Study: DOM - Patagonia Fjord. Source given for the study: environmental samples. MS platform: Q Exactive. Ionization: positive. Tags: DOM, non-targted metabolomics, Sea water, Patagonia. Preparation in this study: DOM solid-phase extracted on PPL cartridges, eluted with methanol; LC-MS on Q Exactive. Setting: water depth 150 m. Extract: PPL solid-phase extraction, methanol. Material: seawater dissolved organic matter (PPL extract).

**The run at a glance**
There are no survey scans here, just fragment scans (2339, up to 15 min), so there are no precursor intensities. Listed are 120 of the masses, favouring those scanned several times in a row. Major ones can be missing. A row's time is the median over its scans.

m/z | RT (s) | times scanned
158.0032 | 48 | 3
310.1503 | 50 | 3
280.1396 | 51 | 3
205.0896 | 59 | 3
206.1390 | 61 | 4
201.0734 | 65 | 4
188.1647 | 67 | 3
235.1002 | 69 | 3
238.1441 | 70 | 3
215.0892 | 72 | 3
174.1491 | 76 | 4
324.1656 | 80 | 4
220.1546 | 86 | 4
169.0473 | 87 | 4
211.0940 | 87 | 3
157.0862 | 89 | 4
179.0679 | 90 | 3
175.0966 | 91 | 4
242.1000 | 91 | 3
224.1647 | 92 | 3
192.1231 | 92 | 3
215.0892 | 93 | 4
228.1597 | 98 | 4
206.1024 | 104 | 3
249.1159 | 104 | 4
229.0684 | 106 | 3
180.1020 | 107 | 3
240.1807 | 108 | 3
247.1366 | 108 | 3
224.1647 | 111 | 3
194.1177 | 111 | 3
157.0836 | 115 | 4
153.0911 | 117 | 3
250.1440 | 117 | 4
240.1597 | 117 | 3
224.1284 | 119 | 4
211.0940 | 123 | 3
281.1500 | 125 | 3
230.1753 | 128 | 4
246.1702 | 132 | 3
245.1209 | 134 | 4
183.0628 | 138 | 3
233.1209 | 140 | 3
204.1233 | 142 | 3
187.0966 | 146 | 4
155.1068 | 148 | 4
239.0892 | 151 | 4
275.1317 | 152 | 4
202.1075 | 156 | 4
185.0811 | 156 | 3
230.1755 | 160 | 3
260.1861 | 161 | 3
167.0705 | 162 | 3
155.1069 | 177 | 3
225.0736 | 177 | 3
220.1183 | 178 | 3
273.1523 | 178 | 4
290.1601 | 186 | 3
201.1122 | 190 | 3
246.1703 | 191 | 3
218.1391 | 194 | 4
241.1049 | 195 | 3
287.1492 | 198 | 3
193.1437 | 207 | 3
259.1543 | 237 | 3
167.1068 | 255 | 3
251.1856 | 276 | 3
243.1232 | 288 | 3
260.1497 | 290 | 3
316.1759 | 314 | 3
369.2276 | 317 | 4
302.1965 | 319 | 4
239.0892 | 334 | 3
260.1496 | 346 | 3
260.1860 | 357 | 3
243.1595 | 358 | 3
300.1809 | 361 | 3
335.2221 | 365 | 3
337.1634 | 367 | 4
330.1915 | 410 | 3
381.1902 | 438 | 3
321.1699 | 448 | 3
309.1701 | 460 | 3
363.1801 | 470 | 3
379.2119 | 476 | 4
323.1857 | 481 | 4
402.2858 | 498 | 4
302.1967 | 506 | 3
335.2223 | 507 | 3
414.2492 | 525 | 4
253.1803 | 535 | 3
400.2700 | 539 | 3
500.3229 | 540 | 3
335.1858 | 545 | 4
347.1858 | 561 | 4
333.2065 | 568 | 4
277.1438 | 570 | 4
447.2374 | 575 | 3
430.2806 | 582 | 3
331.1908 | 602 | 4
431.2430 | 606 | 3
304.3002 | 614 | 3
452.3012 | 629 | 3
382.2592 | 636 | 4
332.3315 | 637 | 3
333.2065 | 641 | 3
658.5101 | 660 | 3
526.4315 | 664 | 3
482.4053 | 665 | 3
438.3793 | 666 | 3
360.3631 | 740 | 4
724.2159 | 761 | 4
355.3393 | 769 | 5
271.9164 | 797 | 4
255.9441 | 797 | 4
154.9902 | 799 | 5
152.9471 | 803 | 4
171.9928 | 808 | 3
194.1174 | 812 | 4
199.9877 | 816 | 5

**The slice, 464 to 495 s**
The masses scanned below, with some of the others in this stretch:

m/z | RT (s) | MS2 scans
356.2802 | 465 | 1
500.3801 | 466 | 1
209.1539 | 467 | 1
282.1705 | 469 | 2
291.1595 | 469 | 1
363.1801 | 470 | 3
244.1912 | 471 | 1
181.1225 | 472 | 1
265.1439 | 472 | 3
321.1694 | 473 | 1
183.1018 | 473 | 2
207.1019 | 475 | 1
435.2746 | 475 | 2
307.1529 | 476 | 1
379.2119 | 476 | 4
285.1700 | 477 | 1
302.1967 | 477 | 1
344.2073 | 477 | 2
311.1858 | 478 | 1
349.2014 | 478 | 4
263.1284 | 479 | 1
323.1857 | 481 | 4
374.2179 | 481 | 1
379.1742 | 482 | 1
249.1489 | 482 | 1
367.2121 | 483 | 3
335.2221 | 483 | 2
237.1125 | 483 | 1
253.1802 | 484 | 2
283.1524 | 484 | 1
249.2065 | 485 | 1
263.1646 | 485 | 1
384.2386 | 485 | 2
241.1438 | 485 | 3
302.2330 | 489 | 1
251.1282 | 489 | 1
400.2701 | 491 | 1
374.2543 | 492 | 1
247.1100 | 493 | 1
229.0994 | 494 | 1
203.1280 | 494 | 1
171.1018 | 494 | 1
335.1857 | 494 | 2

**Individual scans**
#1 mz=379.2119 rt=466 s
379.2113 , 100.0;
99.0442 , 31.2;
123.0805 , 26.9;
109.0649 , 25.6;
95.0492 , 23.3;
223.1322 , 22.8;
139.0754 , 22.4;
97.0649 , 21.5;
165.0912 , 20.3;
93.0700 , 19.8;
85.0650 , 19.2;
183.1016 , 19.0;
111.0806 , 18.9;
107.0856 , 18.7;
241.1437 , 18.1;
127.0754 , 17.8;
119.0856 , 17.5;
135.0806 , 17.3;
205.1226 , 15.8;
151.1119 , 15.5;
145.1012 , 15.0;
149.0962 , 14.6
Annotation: Likely formula C21H30O6 ([M+H]+, ion C21H31O6+).
Assigned peaks: 85.0650 C5H9O+; 93.0700 C7H9+; 95.0492 C6H7O+; 97.0649 C6H9O+; 99.0442 C5H7O2+; 107.0856 C8H11+; 109.0649 C7H9O+; 111.0806 C7H11O+; 119.0856 C9H11+; 127.0754 C7H11O2+; 139.0754 C8H11O2+; 151.1119 C10H15O+; 183.1016 C10H15O3+; 205.1226 C13H17O2+; 223.1322 C13H19O3+; 241.1437 C13H21O4+; 379.2113 precursor

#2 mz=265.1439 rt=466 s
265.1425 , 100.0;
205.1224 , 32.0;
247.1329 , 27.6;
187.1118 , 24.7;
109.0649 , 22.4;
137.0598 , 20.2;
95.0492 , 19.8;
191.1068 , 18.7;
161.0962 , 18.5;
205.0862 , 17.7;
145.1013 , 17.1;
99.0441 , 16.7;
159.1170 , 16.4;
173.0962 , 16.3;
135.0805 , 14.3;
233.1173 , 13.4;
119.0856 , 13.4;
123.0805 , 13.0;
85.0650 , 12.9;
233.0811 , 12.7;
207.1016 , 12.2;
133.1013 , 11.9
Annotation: Composition C15H21O4+; not identified further.
Assigned peaks: 85.0650 C5H9O+; 95.0492 C6H7O+; 99.0441 C5H7O2+; 109.0649 C7H9O+; 119.0856 C9H11+; 137.0598 C8H9O2+; 159.1170 C12H15+; 161.0962 C11H13O+; 173.0962 C12H13O+; 187.1118 C13H15O+; 191.1068 C12H15O2+; 205.0862 C12H13O3+; 205.1224 C13H17O2+; 207.1016 C12H15O3+; 233.1173 C14H17O3+; 247.1329 C15H19O3+; 265.1425 precursor

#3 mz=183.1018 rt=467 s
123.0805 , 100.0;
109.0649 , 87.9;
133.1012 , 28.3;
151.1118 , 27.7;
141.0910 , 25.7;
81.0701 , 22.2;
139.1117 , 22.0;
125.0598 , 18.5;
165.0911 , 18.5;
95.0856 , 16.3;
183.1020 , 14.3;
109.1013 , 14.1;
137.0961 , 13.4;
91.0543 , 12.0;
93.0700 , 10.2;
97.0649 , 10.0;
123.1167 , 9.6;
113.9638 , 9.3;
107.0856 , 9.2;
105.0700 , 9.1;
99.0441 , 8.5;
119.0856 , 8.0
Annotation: Composition C10H15O3+; not identified further.
Assigned peaks: 81.0701 C6H9+; 91.0543 C7H7+; 93.0700 C7H9+; 95.0856 C7H11+; 97.0649 C6H9O+; 99.0441 C5H7O2+; 105.0700 C8H9+; 107.0856 C8H11+; 109.0649 C7H9O+; 109.1013 C8H13+; 119.0856 C9H11+; 137.0961 C9H13O+; 139.1117 C9H15O+; 141.0910 C8H13O2+; 183.1020 precursor

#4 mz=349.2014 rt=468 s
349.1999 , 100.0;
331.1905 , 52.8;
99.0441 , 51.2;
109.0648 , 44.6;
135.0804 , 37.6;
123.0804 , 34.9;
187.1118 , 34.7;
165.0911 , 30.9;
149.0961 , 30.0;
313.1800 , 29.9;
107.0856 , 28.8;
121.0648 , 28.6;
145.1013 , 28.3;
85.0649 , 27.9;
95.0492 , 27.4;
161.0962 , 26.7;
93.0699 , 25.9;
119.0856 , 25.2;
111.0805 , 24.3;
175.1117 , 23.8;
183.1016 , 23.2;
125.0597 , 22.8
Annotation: Composition C20H29O5+; not identified further.
Assigned peaks: 85.0649 C5H9O+; 93.0699 C7H9+; 95.0492 C6H7O+; 99.0441 C5H7O2+; 107.0856 C8H11+; 109.0648 C7H9O+; 111.0805 C7H11O+; 119.0856 C9H11+; 161.0962 C11H13O+; 175.1117 C12H15O+; 183.1016 C10H15O3+; 187.1118 C13H15O+; 313.1800 C20H25O3+; 331.1905 C20H27O4+; 349.1999 precursor

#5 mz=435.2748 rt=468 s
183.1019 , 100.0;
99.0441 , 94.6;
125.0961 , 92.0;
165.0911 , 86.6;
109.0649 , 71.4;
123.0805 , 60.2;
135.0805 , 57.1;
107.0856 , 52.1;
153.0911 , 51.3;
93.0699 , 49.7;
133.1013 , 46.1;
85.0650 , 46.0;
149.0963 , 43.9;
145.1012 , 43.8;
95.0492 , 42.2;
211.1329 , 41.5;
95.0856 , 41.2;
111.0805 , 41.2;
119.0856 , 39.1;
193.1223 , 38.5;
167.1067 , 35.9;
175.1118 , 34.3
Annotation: Composition C25H39O6+; not identified further.
Assigned peaks: 85.0650 C5H9O+; 93.0699 C7H9+; 95.0492 C6H7O+; 95.0856 C7H11+; 99.0441 C5H7O2+; 107.0856 C8H11+; 109.0649 C7H9O+; 111.0805 C7H11O+; 119.0856 C9H11+; 125.0961 C8H13O+; 153.0911 C9H13O2+; 167.1067 C10H15O2+; 175.1118 C12H15O+; 183.1019 C10H15O3+; 193.1223 C12H17O2+; 211.1329 C12H19O3+

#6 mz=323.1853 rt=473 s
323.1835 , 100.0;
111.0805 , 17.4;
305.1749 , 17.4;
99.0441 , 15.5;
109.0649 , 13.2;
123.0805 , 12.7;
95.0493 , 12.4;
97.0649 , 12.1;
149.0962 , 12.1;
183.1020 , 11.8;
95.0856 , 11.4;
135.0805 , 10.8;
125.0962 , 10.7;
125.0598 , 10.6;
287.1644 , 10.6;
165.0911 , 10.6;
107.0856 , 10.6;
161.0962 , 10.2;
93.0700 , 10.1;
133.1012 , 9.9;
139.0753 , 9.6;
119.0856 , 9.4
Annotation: Composition C18H27O5+; not identified further.
Assigned peaks: 93.0700 C7H9+; 95.0493 C6H7O+; 95.0856 C7H11+; 97.0649 C6H9O+; 99.0441 C5H7O2+; 107.0856 C8H11+; 109.0649 C7H9O+; 111.0805 C7H11O+; 119.0856 C9H11+; 125.0962 C8H13O+; 139.0753 C8H11O2+; 161.0962 C11H13O+; 183.1020 C10H15O3+; 287.1644 C18H23O3+; 305.1749 C18H25O4+; 323.1835 precursor

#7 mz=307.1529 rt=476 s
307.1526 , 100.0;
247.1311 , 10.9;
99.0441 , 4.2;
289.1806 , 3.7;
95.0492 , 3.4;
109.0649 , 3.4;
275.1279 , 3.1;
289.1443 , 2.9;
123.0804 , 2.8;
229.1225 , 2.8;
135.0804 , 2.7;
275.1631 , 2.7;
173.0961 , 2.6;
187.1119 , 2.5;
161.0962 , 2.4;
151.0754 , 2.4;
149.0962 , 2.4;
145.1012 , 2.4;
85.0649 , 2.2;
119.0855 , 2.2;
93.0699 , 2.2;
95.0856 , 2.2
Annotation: Likely formula C15H24O5 ([M+Na]+, ion C15H24NaO5+).
Assigned peaks: 85.0649 C5H9O+; 93.0699 C7H9+; 95.0492 C6H7O+; 95.0856 C7H11+; 99.0441 C5H7O2+; 109.0649 C7H9O+; 119.0855 C9H11+; 151.0754 C9H11O2+; 161.0962 C11H13O+; 173.0961 C12H13O+; 187.1119 C13H15O+; 229.1225 C15H17O2+; 247.1311 C13H20NaO3+; 307.1526 precursor

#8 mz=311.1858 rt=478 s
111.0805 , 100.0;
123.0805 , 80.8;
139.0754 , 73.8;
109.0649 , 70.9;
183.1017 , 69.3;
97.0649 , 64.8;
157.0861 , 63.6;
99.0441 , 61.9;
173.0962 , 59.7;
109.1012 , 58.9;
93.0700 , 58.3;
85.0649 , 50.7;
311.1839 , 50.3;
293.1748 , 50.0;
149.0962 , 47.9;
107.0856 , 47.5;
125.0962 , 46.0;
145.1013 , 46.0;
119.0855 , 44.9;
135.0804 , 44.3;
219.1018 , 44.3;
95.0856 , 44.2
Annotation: Composition C17H27O5+; not identified further. This scan alone may not settle the call.
Assigned peaks: 85.0649 C5H9O+; 93.0700 C7H9+; 95.0856 C7H11+; 97.0649 C6H9O+; 99.0441 C5H7O2+; 107.0856 C8H11+; 109.0649 C7H9O+; 109.1012 C8H13+; 111.0805 C7H11O+; 119.0855 C9H11+; 125.0962 C8H13O+; 139.0754 C8H11O2+; 157.0861 C8H13O3+; 183.1017 C10H15O3+; 293.1748 C17H25O4+; 311.1839 precursor

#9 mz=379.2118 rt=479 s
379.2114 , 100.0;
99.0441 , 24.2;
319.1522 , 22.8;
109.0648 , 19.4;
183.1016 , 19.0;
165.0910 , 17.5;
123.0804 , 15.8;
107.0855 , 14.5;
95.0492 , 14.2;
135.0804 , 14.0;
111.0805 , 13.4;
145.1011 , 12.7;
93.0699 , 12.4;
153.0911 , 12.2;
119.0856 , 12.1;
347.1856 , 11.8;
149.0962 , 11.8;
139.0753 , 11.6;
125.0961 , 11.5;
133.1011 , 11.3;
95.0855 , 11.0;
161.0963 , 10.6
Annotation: Likely formula C21H30O6 ([M+H]+, ion C21H31O6+).
Assigned peaks: 93.0699 C7H9+; 95.0492 C6H7O+; 95.0855 C7H11+; 99.0441 C5H7O2+; 107.0855 C8H11+; 109.0648 C7H9O+; 111.0805 C7H11O+; 119.0856 C9H11+; 125.0961 C8H13O+; 139.0753 C8H11O2+; 153.0911 C9H13O2+; 161.0963 C11H13O+; 183.1016 C10H15O3+; 347.1856 C20H27O5+; 379.2114 precursor

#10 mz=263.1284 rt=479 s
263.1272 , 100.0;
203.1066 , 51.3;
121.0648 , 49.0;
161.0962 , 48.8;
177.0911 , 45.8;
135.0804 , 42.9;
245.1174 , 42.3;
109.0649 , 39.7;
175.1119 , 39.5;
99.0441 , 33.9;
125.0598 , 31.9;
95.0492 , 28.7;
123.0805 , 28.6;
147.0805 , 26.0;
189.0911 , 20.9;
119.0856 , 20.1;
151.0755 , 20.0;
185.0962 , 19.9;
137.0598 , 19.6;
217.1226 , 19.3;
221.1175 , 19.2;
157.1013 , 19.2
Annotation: Composition C15H19O4+; not identified further.
Assigned peaks: 95.0492 C6H7O+; 99.0441 C5H7O2+; 109.0649 C7H9O+; 119.0856 C9H11+; 137.0598 C8H9O2+; 147.0805 C10H11O+; 151.0755 C9H11O2+; 157.1013 C12H13+; 161.0962 C11H13O+; 175.1119 C12H15O+; 177.0911 C11H13O2+; 185.0962 C13H13O+; 189.0911 C12H13O2+; 203.1066 C13H15O2+; 217.1226 C14H17O2+; 221.1175 C13H17O3+; 245.1174 C15H17O3+; 263.1272 precursor

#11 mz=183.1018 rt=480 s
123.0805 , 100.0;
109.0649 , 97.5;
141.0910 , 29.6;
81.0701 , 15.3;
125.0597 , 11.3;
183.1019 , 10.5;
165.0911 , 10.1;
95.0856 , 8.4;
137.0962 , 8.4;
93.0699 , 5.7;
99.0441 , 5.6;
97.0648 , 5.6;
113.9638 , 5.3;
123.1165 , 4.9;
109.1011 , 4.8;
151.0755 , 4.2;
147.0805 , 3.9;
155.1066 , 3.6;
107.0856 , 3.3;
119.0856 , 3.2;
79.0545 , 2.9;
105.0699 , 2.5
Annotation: Composition C10H15O3+; not identified further.
Assigned peaks: 81.0701 C6H9+; 93.0699 C7H9+; 95.0856 C7H11+; 97.0648 C6H9O+; 99.0441 C5H7O2+; 109.0649 C7H9O+; 109.1011 C8H13+; 137.0962 C9H13O+; 141.0910 C8H13O2+; 151.0755 C9H11O2+; 183.1019 precursor

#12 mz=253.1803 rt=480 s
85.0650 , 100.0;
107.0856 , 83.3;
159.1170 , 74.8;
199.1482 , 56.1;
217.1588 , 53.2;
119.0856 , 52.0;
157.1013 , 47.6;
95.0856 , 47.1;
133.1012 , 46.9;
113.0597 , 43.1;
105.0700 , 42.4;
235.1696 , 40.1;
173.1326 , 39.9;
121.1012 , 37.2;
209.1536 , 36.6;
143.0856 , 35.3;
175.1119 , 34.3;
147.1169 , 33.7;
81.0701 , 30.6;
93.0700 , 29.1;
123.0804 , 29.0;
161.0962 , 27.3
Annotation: Composition C15H25O3+; not identified further.
Assigned peaks: 81.0701 C6H9+; 85.0650 C5H9O+; 93.0700 C7H9+; 95.0856 C7H11+; 105.0700 C8H9+; 107.0856 C8H11+; 113.0597 C6H9O2+; 119.0856 C9H11+; 147.1169 C11H15+; 157.1013 C12H13+; 159.1170 C12H15+; 173.1326 C13H17+; 175.1119 C12H15O+; 199.1482 C15H19+; 209.1536 C13H21O2+; 217.1588 C15H21O+; 235.1696 C15H23O2+

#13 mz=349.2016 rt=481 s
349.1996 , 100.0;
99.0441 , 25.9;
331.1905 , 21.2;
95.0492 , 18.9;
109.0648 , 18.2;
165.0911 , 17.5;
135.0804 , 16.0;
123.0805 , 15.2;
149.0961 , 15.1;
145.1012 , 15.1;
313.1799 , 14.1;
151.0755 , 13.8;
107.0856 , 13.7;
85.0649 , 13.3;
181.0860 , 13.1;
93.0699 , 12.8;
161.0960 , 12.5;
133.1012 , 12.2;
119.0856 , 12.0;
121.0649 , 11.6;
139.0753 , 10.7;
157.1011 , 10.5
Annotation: Composition C20H29O5+; not identified further.
Assigned peaks: 85.0649 C5H9O+; 93.0699 C7H9+; 95.0492 C6H7O+; 99.0441 C5H7O2+; 107.0856 C8H11+; 109.0648 C7H9O+; 119.0856 C9H11+; 139.0753 C8H11O2+; 151.0755 C9H11O2+; 157.1011 C12H13+; 161.0960 C11H13O+; 181.0860 C10H13O3+; 313.1799 C20H25O3+; 331.1905 C20H27O4+; 349.1996 precursor

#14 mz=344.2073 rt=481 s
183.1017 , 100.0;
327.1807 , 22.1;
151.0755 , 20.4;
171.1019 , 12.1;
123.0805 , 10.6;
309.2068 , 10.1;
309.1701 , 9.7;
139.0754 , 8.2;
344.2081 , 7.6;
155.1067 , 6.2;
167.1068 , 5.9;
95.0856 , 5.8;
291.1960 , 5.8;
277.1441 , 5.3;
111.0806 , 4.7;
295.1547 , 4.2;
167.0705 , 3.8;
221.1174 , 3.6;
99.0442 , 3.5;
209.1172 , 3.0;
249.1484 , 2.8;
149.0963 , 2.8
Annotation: Likely formula C17H26O6 ([M+NH4]+, ion C17H30NO6+).
Assigned peaks: 95.0856 C7H11+; 111.0806 C7H11O+; 139.0754 C8H11O2+; 151.0755 C9H11O2+; 155.1067 C9H15O2+; 167.1068 C10H15O2+; 171.1019 C9H15O3+; 183.1017 C10H15O3+; 277.1441 C16H21O4+; 295.1547 C16H23O5+; 309.1701 C17H25O5+; 327.1807 C17H27O6+; 344.2081 precursor

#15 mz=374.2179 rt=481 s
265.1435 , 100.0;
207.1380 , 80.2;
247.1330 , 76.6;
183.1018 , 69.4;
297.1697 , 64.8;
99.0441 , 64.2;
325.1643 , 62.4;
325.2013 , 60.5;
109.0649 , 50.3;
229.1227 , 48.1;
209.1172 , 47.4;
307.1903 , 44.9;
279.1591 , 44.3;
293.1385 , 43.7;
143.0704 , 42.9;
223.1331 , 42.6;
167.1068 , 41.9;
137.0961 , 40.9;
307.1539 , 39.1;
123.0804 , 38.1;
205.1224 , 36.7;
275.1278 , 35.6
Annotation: Likely formula C18H28O7 ([M+NH4]+, ion C18H32NO7+).
Assigned peaks: 99.0441 C5H7O2+; 109.0649 C7H9O+; 137.0961 C9H13O+; 143.0704 C7H11O3+; 167.1068 C10H15O2+; 183.1018 C10H15O3+; 205.1224 C13H17O2+; 207.1380 C13H19O2+; 209.1172 C12H17O3+; 223.1331 C13H19O3+; 229.1227 C15H17O2+; 247.1330 C15H19O3+; 265.1435 C15H21O4+; 275.1278 C16H19O4+; 279.1591 C16H23O4+; 293.1385 C16H21O5+; 297.1697 C16H25O5+; 307.1539 C17H23O5+; 325.1643 C17H25O6+

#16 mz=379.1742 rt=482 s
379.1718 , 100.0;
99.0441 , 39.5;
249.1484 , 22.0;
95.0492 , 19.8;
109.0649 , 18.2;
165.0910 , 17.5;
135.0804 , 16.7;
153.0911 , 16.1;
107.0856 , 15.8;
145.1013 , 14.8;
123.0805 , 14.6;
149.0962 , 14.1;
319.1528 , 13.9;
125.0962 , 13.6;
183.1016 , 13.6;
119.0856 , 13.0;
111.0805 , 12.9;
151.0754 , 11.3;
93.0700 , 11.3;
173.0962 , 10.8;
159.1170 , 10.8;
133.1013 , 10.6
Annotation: Comes out with scan 15, and together they fit one molecule, C18H28O7, as [M+NH4]+ there and [M+Na]+ here. The ion is then C18H28NaO7+.
Assigned peaks: 93.0700 C7H9+; 95.0492 C6H7O+; 99.0441 C5H7O2+; 107.0856 C8H11+; 109.0649 C7H9O+; 111.0805 C7H11O+; 119.0856 C9H11+; 125.0962 C8H13O+; 151.0754 C9H11O2+; 153.0911 C9H13O2+; 159.1170 C12H15+; 173.0962 C12H13O+; 183.1016 C10H15O3+; 249.1484 C15H21O3+; 379.1718 precursor

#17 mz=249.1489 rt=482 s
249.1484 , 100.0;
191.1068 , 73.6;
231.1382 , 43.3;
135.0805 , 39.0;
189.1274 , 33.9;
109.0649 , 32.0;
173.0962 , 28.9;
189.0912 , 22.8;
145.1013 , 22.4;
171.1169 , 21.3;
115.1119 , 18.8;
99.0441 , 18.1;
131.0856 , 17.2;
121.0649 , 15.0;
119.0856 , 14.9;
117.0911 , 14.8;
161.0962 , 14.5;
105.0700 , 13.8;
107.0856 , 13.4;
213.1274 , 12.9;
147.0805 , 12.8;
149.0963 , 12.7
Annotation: Composition C15H21O3+; not identified further.
Assigned peaks: 99.0441 C5H7O2+; 105.0700 C8H9+; 107.0856 C8H11+; 109.0649 C7H9O+; 115.1119 C7H15O+; 117.0911 C6H13O2+; 119.0856 C9H11+; 131.0856 C10H11+; 147.0805 C10H11O+; 161.0962 C11H13O+; 171.1169 C13H15+; 173.0962 C12H13O+; 189.0912 C12H13O2+; 189.1274 C13H17O+; 191.1068 C12H15O2+; 213.1274 C15H17O+; 231.1382 C15H19O2+; 249.1484 precursor

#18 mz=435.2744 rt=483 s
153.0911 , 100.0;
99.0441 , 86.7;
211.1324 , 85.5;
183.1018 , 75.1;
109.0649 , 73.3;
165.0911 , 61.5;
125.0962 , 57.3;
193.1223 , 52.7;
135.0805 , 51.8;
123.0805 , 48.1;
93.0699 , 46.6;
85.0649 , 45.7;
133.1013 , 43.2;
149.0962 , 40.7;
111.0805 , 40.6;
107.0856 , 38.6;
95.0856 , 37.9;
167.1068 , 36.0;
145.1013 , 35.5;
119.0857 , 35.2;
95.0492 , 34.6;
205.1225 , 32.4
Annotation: Composition C25H39O6+; not identified further.
Assigned peaks: 85.0649 C5H9O+; 93.0699 C7H9+; 95.0492 C6H7O+; 95.0856 C7H11+; 99.0441 C5H7O2+; 107.0856 C8H11+; 109.0649 C7H9O+; 111.0805 C7H11O+; 119.0857 C9H11+; 125.0962 C8H13O+; 153.0911 C9H13O2+; 167.1068 C10H15O2+; 183.1018 C10H15O3+; 193.1223 C12H17O2+; 205.1225 C13H17O2+; 211.1324 C12H19O3+

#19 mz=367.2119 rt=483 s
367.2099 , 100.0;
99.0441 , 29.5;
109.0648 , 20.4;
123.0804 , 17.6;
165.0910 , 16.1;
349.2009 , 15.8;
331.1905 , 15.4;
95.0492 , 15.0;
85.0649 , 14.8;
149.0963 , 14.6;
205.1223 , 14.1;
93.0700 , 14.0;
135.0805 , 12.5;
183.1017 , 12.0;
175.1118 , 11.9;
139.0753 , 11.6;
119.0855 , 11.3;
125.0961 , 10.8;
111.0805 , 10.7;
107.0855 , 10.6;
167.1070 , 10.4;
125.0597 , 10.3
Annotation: Tentative composition C20H31O6+.
Assigned peaks: 85.0649 C5H9O+; 93.0700 C7H9+; 95.0492 C6H7O+; 99.0441 C5H7O2+; 107.0855 C8H11+; 109.0648 C7H9O+; 111.0805 C7H11O+; 119.0855 C9H11+; 125.0961 C8H13O+; 139.0753 C8H11O2+; 167.1070 C10H15O2+; 175.1118 C12H15O+; 183.1017 C10H15O3+; 205.1223 C13H17O2+; 331.1905 C20H27O4+; 349.2009 C20H29O5+; 367.2099 precursor

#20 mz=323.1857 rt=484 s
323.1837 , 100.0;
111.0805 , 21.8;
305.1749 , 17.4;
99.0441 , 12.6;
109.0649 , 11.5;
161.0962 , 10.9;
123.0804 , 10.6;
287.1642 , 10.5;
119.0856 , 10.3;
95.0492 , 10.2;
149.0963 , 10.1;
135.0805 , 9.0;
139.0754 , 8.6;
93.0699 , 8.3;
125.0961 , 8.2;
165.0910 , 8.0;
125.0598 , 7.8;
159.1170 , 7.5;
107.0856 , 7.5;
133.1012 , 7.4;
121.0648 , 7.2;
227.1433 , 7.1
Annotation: Composition C18H27O5+; not identified further.
Assigned peaks: 93.0699 C7H9+; 95.0492 C6H7O+; 99.0441 C5H7O2+; 107.0856 C8H11+; 109.0649 C7H9O+; 111.0805 C7H11O+; 119.0856 C9H11+; 125.0961 C8H13O+; 139.0754 C8H11O2+; 159.1170 C12H15+; 161.0962 C11H13O+; 227.1433 C16H19O+; 287.1642 C18H23O3+; 305.1749 C18H25O4+; 323.1837 precursor

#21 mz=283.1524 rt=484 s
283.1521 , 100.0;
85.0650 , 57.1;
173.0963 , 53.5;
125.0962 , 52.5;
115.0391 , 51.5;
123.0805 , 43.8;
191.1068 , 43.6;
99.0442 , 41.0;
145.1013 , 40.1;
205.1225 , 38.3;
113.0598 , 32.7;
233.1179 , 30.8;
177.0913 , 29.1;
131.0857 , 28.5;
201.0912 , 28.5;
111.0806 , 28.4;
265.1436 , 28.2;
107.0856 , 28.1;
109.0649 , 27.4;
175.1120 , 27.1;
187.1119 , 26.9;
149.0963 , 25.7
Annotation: Tentative composition C13H24NaO5+. Another ion of the same compound would help confirm this.
Assigned peaks: 85.0650 C5H9O+; 99.0442 C5H7O2+; 107.0856 C8H11+; 109.0649 C7H9O+; 111.0806 C7H11O+; 113.0598 C6H9O2+; 115.0391 C5H7O3+; 125.0962 C8H13O+; 131.0857 C10H11+; 173.0963 C12H13O+; 175.1120 C12H15O+; 177.0913 C11H13O2+; 187.1119 C13H15O+; 191.1068 C12H15O2+; 205.1225 C13H17O2+; 283.1521 precursor

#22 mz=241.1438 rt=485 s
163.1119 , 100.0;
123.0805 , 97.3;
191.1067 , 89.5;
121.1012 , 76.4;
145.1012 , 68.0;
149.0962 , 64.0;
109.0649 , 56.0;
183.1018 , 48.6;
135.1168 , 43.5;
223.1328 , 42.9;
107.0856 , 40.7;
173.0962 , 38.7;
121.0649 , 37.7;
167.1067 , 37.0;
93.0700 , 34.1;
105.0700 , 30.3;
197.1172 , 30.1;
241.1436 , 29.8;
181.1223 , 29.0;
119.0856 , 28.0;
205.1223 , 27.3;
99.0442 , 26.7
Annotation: Composition C13H21O4+; not identified further.
Assigned peaks: 93.0700 C7H9+; 99.0442 C5H7O2+; 105.0700 C8H9+; 107.0856 C8H11+; 109.0649 C7H9O+; 119.0856 C9H11+; 135.1168 C10H15+; 163.1119 C11H15O+; 167.1067 C10H15O2+; 173.0962 C12H13O+; 181.1223 C11H17O2+; 183.1018 C10H15O3+; 191.1067 C12H15O2+; 197.1172 C11H17O3+; 205.1223 C13H17O2+; 223.1328 C13H19O3+; 241.1436 precursor

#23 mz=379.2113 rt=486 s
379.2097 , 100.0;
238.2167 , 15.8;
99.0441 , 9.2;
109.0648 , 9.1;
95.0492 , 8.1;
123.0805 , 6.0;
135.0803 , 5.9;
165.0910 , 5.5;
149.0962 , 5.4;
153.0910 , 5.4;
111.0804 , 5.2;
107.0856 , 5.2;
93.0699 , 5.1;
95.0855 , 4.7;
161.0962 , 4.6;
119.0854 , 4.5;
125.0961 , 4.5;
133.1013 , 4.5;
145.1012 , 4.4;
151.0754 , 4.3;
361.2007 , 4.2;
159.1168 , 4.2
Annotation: Likely formula C21H30O6 ([M+H]+, ion C21H31O6+).
Assigned peaks: 93.0699 C7H9+; 95.0492 C6H7O+; 95.0855 C7H11+; 99.0441 C5H7O2+; 107.0856 C8H11+; 109.0648 C7H9O+; 111.0804 C7H11O+; 119.0854 C9H11+; 125.0961 C8H13O+; 151.0754 C9H11O2+; 153.0910 C9H13O2+; 159.1168 C12H15+; 161.0962 C11H13O+; 361.2007 C21H29O5+; 379.2097 precursor

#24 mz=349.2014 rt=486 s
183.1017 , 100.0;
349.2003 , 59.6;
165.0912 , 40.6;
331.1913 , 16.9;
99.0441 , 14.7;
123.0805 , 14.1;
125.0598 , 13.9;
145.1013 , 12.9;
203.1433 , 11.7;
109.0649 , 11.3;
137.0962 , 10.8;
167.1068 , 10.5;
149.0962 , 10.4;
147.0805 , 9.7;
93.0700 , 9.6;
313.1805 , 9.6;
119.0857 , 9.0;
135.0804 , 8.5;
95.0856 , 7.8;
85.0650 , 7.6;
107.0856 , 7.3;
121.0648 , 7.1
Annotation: Composition C20H29O5+; not identified further.
Assigned peaks: 85.0650 C5H9O+; 93.0700 C7H9+; 95.0856 C7H11+; 99.0441 C5H7O2+; 107.0856 C8H11+; 109.0649 C7H9O+; 119.0857 C9H11+; 137.0962 C9H13O+; 147.0805 C10H11O+; 167.1068 C10H15O2+; 183.1017 C10H15O3+; 203.1433 C14H19O+; 313.1805 C20H25O3+; 331.1913 C20H27O4+; 349.2003 precursor

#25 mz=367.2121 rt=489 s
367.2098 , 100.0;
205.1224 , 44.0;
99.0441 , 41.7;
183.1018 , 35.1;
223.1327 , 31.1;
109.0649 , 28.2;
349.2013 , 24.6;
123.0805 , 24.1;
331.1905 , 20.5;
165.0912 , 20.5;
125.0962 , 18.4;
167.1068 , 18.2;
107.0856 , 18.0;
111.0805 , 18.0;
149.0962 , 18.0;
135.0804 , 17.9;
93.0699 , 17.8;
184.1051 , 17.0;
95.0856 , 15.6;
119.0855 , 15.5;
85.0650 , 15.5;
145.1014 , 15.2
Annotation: Composition C20H31O6+; not identified further.
Assigned peaks: 85.0650 C5H9O+; 93.0699 C7H9+; 95.0856 C7H11+; 99.0441 C5H7O2+; 107.0856 C8H11+; 109.0649 C7H9O+; 111.0805 C7H11O+; 119.0855 C9H11+; 125.0962 C8H13O+; 167.1068 C10H15O2+; 183.1018 C10H15O3+; 205.1224 C13H17O2+; 223.1327 C13H19O3+; 331.1905 C20H27O4+; 349.2013 C20H29O5+; 367.2098 precursor

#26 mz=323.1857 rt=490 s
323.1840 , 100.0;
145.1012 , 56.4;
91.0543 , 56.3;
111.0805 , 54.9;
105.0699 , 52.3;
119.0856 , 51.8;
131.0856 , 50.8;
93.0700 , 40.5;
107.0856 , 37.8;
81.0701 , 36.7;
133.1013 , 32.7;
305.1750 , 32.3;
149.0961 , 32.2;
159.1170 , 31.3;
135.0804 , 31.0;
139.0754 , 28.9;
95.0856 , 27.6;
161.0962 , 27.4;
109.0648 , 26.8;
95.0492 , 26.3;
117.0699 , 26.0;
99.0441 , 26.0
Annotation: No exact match. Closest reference: Deoxyartemisinin, CC1CCC2C(C)C(=O)OC3OC4(C)CCC1C32O4 ([M+H]+ 267.1591), shifted by +56.0262 (+C3H4O). That gives C18H26O5 ([M+H]+). The formula is firmer than the structure.
Assigned peaks: 81.0701 C6H9+; 91.0543 C7H7+; 93.0700 C7H9+; 95.0492 C6H7O+; 95.0856 C7H11+; 99.0441 C5H7O2+; 105.0699 C8H9+; 107.0856 C8H11+; 109.0648 C7H9O+; 111.0805 C7H11O+; 117.0699 C9H9+; 119.0856 C9H11+; 131.0856 C10H11+; 139.0754 C8H11O2+; 159.1170 C12H15+; 161.0962 C11H13O+; 323.1840 precursor

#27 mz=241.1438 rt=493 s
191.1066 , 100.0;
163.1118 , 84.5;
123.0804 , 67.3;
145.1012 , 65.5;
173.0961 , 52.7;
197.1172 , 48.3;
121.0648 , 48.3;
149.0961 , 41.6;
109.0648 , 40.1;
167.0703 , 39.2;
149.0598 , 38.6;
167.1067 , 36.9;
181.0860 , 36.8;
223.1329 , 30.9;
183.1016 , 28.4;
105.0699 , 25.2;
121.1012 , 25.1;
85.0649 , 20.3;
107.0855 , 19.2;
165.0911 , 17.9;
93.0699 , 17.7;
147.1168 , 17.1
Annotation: Likely formula C13H20O4 ([M+H]+, ion C13H21O4+).
Assigned peaks: 85.0649 C5H9O+; 93.0699 C7H9+; 105.0699 C8H9+; 107.0855 C8H11+; 109.0648 C7H9O+; 147.1168 C11H15+; 163.1118 C11H15O+; 167.0703 C9H11O3+; 167.1067 C10H15O2+; 173.0961 C12H13O+; 181.0860 C10H13O3+; 183.1016 C10H15O3+; 191.1066 C12H15O2+; 197.1172 C11H17O3+; 223.1329 C13H19O3+

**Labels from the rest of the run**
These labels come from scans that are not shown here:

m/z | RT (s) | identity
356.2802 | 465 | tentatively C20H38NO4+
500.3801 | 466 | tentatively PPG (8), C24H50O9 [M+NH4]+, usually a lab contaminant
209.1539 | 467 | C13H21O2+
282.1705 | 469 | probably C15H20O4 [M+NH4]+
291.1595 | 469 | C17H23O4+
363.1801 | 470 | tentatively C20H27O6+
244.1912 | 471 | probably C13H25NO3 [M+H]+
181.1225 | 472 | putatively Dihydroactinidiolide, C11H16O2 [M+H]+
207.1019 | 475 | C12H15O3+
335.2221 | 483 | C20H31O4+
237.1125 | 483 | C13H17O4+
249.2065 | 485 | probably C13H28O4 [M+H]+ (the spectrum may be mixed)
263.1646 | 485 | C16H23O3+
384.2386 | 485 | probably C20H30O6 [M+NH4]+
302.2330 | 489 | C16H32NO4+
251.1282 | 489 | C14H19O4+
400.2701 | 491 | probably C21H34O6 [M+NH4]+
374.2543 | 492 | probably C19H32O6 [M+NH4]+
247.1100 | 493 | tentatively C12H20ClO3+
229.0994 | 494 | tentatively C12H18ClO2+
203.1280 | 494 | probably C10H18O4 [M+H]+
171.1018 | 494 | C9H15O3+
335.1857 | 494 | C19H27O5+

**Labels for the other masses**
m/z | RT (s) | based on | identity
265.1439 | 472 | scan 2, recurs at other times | C15H21O4+ (perhaps background, or a peak's tail)
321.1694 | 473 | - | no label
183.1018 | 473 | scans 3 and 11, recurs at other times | C10H15O3+ (perhaps background, or a peak's tail)
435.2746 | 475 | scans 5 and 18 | C25H39O6+
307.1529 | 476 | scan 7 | probably C15H24O5 [M+Na]+
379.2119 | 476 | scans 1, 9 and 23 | probably C21H30O6 [M+H]+
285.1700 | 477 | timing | probably [M+H]+ of the molecule that gives 307.1529 (C15H24O5)
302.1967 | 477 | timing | probably [M+NH4]+ of the molecule that gives 307.1529 (C15H24O5)
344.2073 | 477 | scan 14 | probably C17H26O6 [M+NH4]+
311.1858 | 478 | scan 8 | probably C17H27O5+
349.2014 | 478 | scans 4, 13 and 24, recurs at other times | C20H29O5+ (perhaps background, or a peak's tail)
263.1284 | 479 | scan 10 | C15H19O4+
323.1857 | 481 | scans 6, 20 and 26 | probably C18H26O5 [M+H]+
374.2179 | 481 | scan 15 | probably C18H28O7 [M+NH4]+
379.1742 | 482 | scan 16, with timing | probably [M+Na]+ of the molecule that gives 374.2179 (C18H28O7)
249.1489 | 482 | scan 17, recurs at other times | C15H21O3+ (perhaps background, or a peak's tail)
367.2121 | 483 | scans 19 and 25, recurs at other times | tentatively C20H31O6+ (perhaps background, or a peak's tail)
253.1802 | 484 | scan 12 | C15H25O3+
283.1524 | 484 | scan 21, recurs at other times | tentatively C13H24NaO5+ (perhaps background, or a peak's tail)
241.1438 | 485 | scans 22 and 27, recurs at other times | probably C13H20O4 [M+H]+ (perhaps background, or a peak's tail)

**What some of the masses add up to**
- At 476 s, 3 masses probably come from one molecule, C15H24O5: 307.1529 [M+Na]+, 285.1700 [M+H]+ and 302.1967 [M+NH4]+.
- At 481 s, 2 masses probably come from one molecule, C18H28O7: 374.2179 [M+NH4]+ and 379.1742 [M+Na]+.